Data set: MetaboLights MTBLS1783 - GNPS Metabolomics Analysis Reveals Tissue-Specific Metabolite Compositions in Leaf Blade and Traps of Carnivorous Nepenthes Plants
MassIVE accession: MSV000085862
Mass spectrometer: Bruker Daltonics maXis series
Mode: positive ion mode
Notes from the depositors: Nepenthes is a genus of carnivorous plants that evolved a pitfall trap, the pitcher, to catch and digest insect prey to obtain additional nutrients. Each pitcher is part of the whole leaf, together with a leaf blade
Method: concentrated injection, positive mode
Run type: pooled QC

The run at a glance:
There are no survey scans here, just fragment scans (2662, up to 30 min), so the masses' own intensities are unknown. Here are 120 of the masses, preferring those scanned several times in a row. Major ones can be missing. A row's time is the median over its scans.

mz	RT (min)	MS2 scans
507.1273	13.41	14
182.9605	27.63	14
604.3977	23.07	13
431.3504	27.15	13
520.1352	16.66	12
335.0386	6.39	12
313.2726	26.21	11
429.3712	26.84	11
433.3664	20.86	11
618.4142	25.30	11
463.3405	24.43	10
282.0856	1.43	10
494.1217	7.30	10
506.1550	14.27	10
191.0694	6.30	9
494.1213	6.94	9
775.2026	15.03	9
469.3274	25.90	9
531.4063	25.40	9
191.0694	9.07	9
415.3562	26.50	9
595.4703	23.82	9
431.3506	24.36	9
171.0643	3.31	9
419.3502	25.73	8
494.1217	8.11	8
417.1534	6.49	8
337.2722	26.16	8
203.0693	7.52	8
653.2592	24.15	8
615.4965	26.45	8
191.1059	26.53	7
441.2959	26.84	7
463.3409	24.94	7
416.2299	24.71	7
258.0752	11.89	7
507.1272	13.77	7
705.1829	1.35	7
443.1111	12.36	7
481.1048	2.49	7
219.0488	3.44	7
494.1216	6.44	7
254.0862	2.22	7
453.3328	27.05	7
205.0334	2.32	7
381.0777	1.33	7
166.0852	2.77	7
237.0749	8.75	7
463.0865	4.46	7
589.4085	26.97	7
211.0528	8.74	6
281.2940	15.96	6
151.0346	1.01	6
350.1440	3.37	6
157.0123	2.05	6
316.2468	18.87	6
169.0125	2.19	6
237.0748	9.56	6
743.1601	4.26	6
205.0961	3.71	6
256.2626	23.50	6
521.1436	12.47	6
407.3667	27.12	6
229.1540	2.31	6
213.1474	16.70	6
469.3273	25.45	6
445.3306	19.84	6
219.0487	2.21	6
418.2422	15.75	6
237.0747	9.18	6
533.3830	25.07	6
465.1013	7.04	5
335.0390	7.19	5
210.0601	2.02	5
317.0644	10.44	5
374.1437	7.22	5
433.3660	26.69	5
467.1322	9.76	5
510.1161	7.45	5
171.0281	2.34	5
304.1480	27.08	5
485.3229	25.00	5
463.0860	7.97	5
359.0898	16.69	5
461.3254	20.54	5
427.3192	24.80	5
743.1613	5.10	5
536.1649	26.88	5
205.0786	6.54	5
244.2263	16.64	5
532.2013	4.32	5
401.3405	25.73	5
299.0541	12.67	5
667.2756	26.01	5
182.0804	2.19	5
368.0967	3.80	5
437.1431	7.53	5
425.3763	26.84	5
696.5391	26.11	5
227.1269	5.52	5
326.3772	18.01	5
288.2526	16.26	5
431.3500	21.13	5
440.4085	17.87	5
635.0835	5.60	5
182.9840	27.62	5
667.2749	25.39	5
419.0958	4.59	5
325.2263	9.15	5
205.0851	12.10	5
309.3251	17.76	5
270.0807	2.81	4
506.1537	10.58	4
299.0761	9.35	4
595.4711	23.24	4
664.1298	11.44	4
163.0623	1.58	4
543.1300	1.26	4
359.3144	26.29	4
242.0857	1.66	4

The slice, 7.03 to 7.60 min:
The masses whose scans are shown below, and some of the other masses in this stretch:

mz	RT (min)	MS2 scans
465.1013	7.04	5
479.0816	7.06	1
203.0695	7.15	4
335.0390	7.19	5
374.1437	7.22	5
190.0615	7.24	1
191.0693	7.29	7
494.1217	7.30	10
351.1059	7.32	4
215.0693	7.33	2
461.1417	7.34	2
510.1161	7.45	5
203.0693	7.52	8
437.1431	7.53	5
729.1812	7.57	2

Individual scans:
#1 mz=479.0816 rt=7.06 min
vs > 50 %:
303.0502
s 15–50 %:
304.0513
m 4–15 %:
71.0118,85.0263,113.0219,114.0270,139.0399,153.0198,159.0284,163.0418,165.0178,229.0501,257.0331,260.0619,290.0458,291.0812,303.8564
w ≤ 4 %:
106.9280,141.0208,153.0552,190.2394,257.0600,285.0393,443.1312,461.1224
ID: Tentatively Quercetin-3-O-glucuronide, O=C(O)C1OC(Oc2c(-c3ccc(O)c(O)c3)oc3cc(O)cc(O)c3c2=O)C(O)C(O)C1O or a related isomer (C21H18O13, [M+H]+). Likely class: Flavonoids. This scan alone may not settle the call.
Chance of each structure for C21H18O13 [M+H]+: Quercetin-3-O-glucuronide, O=C(O)C1OC(Oc2c(-c3ccc(O)c(O)c3)oc3cc(O)cc(O)c3c2=O)C(O)C(O)C1O, p=0.35 | not listed, p=0.65
Peak formulas, by exact mass: 303.0502 = C15H11O7+ | 229.0501 = C13H9O4+ | 165.0178 = C8H5O4+ | 159.0284 = C6H7O5+ | 71.0118 = C3H3O2+

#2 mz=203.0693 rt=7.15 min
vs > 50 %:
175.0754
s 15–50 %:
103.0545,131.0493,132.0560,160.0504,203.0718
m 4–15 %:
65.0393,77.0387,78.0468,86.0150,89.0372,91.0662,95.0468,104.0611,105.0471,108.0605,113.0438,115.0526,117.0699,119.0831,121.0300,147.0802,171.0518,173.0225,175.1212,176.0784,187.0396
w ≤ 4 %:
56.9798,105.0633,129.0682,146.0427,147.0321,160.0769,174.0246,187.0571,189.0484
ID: Composition C12H11O3+; not identified further.
Peak formulas, by exact mass: 203.0718 = precursor | 187.0396 = C11H7O3+ | 175.0754 = C11H11O2+ | 147.0802 = C10H11O+ | 132.0560 = C9H8O+• | 131.0493 = C9H7O+ | 117.0699 = C9H9+ | 103.0545 = C8H7+ | 78.0468 = C6H6+• | 77.0387 = C6H5+ | 65.0393 = C5H5+

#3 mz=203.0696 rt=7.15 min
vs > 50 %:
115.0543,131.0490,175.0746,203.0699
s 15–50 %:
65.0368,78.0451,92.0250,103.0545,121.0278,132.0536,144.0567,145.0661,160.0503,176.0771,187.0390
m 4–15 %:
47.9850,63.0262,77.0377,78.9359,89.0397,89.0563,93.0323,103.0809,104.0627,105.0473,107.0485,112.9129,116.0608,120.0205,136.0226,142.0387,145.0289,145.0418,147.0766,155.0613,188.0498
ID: Composition C12H11O3+; not identified further.
Peak formulas, by exact mass: 203.0699 = precursor | 187.0390 = C11H7O3+ | 175.0746 = C11H11O2+ | 145.0289 = C9H5O2+ | 144.0567 = C10H8O+• | 131.0490 = C9H7O+ | 121.0278 = C7H5O2+ | 115.0543 = C9H7+ | 107.0485 = C7H7O+ | 103.0545 = C8H7+ | 92.0250 = C6H4O+• | 77.0377 = C6H5+

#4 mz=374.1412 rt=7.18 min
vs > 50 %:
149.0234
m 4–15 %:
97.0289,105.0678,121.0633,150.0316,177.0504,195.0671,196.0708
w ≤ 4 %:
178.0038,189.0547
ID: C16H24NO9+; most likely C16H20O9 as [M+NH4]+. No structure assigned.
Chance of each structure for C16H20O9 [M+NH4]+: CCOC(=O)c1ccccc1C(=O)OC1OC(CO)C(O)C(O)C1O (in silico), p=0.17 | not listed, p=0.83
Peak formulas, by exact mass: 195.0671 = C13H9NO+• | 149.0234 = C8H5O3+ | 97.0289 = C5H5O2+

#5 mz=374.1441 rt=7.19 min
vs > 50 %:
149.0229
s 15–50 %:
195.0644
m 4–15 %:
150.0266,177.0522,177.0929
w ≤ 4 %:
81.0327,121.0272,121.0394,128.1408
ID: C16H24NO9+; most likely C16H20O9 as [M+NH4]+. No structure assigned.
Chance of each structure for C16H20O9 [M+NH4]+: CCOC(=O)c1ccccc1C(=O)OC1OC(CO)C(O)C(O)C1O (in silico), p=0.17 | not listed, p=0.83
Peak formulas, by exact mass: 195.0644 = C10H11O4+ | 149.0229 = C8H5O3+

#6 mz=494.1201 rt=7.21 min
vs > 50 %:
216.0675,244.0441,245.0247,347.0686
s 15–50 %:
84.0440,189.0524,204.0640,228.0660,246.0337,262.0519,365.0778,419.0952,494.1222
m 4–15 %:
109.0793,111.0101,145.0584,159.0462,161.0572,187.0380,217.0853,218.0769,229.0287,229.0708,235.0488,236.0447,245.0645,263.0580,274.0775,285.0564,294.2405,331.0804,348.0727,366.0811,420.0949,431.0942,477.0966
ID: Ion formula probably C21H24N3O9S+.
Chance of each structure for C21H23N3O9S [M+H]+: CC1=C(SCC(NC(=O)CCC(N)C(=O)O)C(=O)NCC(=O)O)C(=O)c2c(O)cccc2C1=O, p=0.12 | not listed, p=0.88
Peak formulas, by exact mass: 494.1222 = precursor | 477.0966 = C21H21N2O9S+ | 419.0952 = C18H17N3O9+• | 365.0778 = C19H13N2O6+ | 347.0686 = C16H15N2O5S+ | 274.0775 = C14H14N2O2S+• | 245.0645 = C10H13O7+ | 244.0441 = C9H10NO7+ | 218.0769 = C7H12N3O5+ | 217.0853 = C13H13O3+ | 189.0524 = C9H7N3O2+• | 161.0572 = C8H7N3O+• | 159.0462 = C7H11O2S+ | 111.0101 = C2H7O3S+ | 84.0440 = C4H6NO+

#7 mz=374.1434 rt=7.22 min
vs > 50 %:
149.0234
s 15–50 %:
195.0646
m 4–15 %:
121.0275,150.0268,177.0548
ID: C16H24NO9+; most likely C16H20O9 as [M+NH4]+. No structure assigned.
Chance of each structure for C16H20O9 [M+NH4]+: CCOC(=O)c1ccccc1C(=O)OC1OC(CO)C(O)C(O)C1O (in silico), p=0.17 | not listed, p=0.83
Peak formulas, by exact mass: 195.0646 = C10H11O4+ | 177.0548 = C10H9O3+ | 149.0234 = C8H5O3+ | 121.0275 = C7H5O2+

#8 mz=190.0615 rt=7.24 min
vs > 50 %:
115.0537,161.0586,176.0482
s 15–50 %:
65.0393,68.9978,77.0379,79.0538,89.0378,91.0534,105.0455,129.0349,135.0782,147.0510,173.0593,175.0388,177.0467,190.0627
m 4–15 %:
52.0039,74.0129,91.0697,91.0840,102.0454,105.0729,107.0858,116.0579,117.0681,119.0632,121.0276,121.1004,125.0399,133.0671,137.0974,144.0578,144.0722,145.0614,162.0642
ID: Ion formula probably C9H8N3O2+. This scan alone may not settle the call.

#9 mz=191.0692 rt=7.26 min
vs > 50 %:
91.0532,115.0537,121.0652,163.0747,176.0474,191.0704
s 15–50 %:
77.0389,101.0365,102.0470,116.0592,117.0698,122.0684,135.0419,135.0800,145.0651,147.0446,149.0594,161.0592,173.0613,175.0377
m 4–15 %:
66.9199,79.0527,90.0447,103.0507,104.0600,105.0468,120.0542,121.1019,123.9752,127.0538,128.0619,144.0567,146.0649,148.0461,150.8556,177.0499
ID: C11H11O3+; most likely C11H10O3 as [M+H]+. No structure assigned.
Peak formulas, by exact mass: 191.0704 = precursor | 176.0474 = C10H8O3+• | 175.0377 = C10H7O3+ | 163.0747 = C10H11O2+ | 161.0592 = C10H9O2+ | 149.0594 = C9H9O2+ | 147.0446 = C9H7O2+ | 145.0651 = C10H9O+ | 144.0567 = C10H8O+• | 135.0800 = C9H11O+ | 128.0619 = C10H8+• | 127.0538 = C10H7+ | 121.0652 = C8H9O+ | 117.0698 = C9H9+ | 115.0537 = C9H7+ | 102.0470 = C8H6+• | 91.0532 = C7H7+ | 77.0389 = C6H5+

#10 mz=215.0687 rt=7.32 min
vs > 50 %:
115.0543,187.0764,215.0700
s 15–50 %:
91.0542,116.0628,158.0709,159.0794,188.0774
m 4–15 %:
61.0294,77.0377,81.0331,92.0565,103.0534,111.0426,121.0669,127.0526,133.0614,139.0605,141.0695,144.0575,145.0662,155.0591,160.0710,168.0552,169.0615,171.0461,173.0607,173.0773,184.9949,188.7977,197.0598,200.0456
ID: Composition C13H11O3+; not identified further. This scan alone may not settle the call.

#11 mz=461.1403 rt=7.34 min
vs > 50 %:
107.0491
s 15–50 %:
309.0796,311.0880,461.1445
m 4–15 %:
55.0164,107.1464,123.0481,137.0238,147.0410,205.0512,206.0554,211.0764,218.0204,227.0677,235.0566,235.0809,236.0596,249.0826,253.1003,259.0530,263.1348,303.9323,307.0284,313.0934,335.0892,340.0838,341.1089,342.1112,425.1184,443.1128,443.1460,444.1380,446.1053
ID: Ion formula probably C23H25O10+. This scan alone may not settle the call.
Peak formulas, by exact mass: 461.1445 = precursor | 253.1003 = C20H13+ | 235.0809 = C9H15O7+ | 137.0238 = C7H5O3+ | 107.0491 = C7H7O+

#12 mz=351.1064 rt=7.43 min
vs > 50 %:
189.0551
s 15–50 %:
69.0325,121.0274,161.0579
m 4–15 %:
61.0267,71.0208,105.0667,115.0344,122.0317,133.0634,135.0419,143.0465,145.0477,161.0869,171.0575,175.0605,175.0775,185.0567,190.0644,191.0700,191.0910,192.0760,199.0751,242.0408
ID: Ion formula probably C17H19O8+. This scan alone may not settle the call.
Peak formulas, by exact mass: 242.0408 = C10H10O7+• | 199.0751 = C13H11O2+ | 191.0700 = C11H11O3+ | 189.0551 = C11H9O3+ | 175.0605 = C7H11O5+ | 121.0274 = C7H5O2+ | 69.0325 = C4H5O+

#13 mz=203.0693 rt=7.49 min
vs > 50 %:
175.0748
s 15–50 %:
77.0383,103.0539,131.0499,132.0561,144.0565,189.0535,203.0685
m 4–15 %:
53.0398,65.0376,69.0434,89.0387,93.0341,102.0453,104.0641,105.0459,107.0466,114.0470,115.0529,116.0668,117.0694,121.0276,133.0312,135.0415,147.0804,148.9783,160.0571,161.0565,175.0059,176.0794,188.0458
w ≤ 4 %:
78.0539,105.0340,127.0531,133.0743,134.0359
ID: Composition C12H11O3+; not identified further.
Peak formulas, by exact mass: 203.0685 = precursor | 189.0535 = C11H9O3+ | 188.0458 = C11H8O3+• | 175.0748 = C11H11O2+ | 147.0804 = C10H11O+ | 144.0565 = C10H8O+• | 132.0561 = C9H8O+• | 131.0499 = C9H7O+ | 121.0276 = C7H5O2+ | 117.0694 = C9H9+ | 114.0470 = C9H6+• | 103.0539 = C8H7+ | 93.0341 = C6H5O+ | 89.0387 = C7H5+ | 77.0383 = C6H5+ | 65.0376 = C5H5+

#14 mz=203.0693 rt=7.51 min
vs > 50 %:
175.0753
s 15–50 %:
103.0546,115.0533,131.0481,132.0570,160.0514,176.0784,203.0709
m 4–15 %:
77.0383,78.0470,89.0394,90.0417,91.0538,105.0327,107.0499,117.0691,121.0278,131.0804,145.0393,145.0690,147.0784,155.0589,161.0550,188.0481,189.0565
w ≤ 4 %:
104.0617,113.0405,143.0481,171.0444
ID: Composition C12H11O3+; not identified further.
Peak formulas, by exact mass: 203.0709 = precursor | 175.0753 = C11H11O2+ | 160.0514 = C10H8O2+• | 132.0570 = C9H8O+• | 131.0481 = C9H7O+ | 121.0278 = C7H5O2+ | 117.0691 = C9H9+ | 115.0533 = C9H7+ | 107.0499 = C7H7O+ | 105.0327 = C7H5O+ | 103.0546 = C8H7+ | 91.0538 = C7H7+ | 89.0394 = C7H5+ | 77.0383 = C6H5+

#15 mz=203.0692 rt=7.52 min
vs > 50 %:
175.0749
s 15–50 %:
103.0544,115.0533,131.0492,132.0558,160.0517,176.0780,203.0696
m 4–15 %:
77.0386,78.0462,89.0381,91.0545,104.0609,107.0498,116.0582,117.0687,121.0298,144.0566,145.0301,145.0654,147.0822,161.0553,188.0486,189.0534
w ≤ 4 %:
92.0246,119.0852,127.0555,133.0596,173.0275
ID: Composition C12H11O3+; not identified further.
Peak formulas, by exact mass: 203.0696 = precursor | 189.0534 = C11H9O3+ | 175.0749 = C11H11O2+ | 160.0517 = C10H8O2+• | 145.0654 = C10H9O+ | 132.0558 = C9H8O+• | 131.0492 = C9H7O+ | 117.0687 = C9H9+ | 115.0533 = C9H7+ | 107.0498 = C7H7O+ | 103.0544 = C8H7+ | 91.0545 = C7H7+ | 89.0381 = C7H5+ | 77.0386 = C6H5+

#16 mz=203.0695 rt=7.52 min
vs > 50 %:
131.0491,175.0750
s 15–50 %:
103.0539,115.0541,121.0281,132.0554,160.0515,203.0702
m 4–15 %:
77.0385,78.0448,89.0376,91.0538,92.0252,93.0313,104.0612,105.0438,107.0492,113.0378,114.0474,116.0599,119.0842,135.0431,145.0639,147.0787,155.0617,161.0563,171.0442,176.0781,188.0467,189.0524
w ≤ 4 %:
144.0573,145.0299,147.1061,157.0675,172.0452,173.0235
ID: Composition C12H11O3+; not identified further.
Peak formulas, by exact mass: 203.0702 = precursor | 175.0750 = C11H11O2+ | 171.0442 = C11H7O2+ | 160.0515 = C10H8O2+• | 145.0639 = C10H9O+ | 135.0431 = C8H7O2+ | 131.0491 = C9H7O+ | 121.0281 = C7H5O2+ | 115.0541 = C9H7+ | 113.0378 = C9H5+ | 107.0492 = C7H7O+ | 103.0539 = C8H7+ | 91.0538 = C7H7+ | 89.0376 = C7H5+ | 77.0385 = C6H5+

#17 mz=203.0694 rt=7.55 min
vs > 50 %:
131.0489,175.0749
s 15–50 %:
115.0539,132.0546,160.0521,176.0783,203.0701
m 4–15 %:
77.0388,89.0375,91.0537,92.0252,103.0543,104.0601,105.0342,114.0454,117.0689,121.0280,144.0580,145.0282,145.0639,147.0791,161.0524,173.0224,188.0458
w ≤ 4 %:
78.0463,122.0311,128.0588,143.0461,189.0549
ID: Composition C12H11O3+; not identified further.
Peak formulas, by exact mass: 203.0701 = precursor | 175.0749 = C11H11O2+ | 160.0521 = C10H8O2+• | 145.0639 = C10H9O+ | 145.0282 = C9H5O2+ | 131.0489 = C9H7O+ | 121.0280 = C7H5O2+ | 117.0689 = C9H9+ | 115.0539 = C9H7+ | 114.0454 = C9H6+• | 105.0342 = C7H5O+ | 103.0543 = C8H7+ | 91.0537 = C7H7+ | 89.0375 = C7H5+ | 77.0388 = C6H5+

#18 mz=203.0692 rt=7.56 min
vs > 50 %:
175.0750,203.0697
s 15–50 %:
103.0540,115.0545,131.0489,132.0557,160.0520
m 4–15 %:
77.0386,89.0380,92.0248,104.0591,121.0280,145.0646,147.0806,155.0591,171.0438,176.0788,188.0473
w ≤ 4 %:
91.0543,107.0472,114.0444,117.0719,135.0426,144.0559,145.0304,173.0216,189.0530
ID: Composition C12H11O3+; not identified further.
Peak formulas, by exact mass: 203.0697 = precursor | 175.0750 = C11H11O2+ | 171.0438 = C11H7O2+ | 160.0520 = C10H8O2+• | 147.0806 = C10H11O+ | 145.0646 = C10H9O+ | 131.0489 = C9H7O+ | 121.0280 = C7H5O2+ | 115.0545 = C9H7+ | 103.0540 = C8H7+ | 89.0380 = C7H5+ | 77.0386 = C6H5+

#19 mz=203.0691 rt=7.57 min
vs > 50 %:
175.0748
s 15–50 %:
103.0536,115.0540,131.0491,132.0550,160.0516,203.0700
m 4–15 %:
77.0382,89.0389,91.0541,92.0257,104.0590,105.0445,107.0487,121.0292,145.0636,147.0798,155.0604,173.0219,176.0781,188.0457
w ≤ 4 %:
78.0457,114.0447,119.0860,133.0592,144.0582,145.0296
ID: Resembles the [M+H-H2O]+ spectrum of 3,4-Dimethoxycinnamic acid (COc1ccc(C=CC(=O)O)cc1OC, m/z 191.0703); the precursor differs by +C. That gives C12H11O3+. The scaffold is a hypothesis.
Peak formulas, by exact mass: 203.0700 = precursor | 188.0457 = C11H8O3+• | 175.0748 = C11H11O2+ | 160.0516 = C10H8O2+• | 147.0798 = C10H11O+ | 145.0636 = C10H9O+ | 131.0491 = C9H7O+ | 115.0540 = C9H7+ | 107.0487 = C7H7O+ | 103.0536 = C8H7+ | 91.0541 = C7H7+ | 89.0389 = C7H5+

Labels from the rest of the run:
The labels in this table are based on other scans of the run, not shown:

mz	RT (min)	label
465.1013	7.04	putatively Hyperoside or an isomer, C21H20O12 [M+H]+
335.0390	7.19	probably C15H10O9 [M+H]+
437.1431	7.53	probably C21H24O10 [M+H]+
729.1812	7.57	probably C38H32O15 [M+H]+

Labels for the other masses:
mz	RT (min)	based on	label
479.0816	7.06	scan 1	tentatively Quercetin-3-O-glucuronide or an isomer, C21H18O13 [M+H]+
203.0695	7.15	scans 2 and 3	C12H11O3+
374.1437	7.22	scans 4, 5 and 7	probably C16H20O9 [M+NH4]+
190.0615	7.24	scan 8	tentatively C9H8N3O2+
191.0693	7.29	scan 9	probably C11H10O3 [M+H]+
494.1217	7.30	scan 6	tentatively C21H24N3O9S+
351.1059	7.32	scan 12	tentatively C17H19O8+
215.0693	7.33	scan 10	probably C13H11O3+
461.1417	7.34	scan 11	tentatively C23H25O10+
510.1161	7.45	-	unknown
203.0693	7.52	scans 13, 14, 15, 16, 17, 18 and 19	C12H11O3+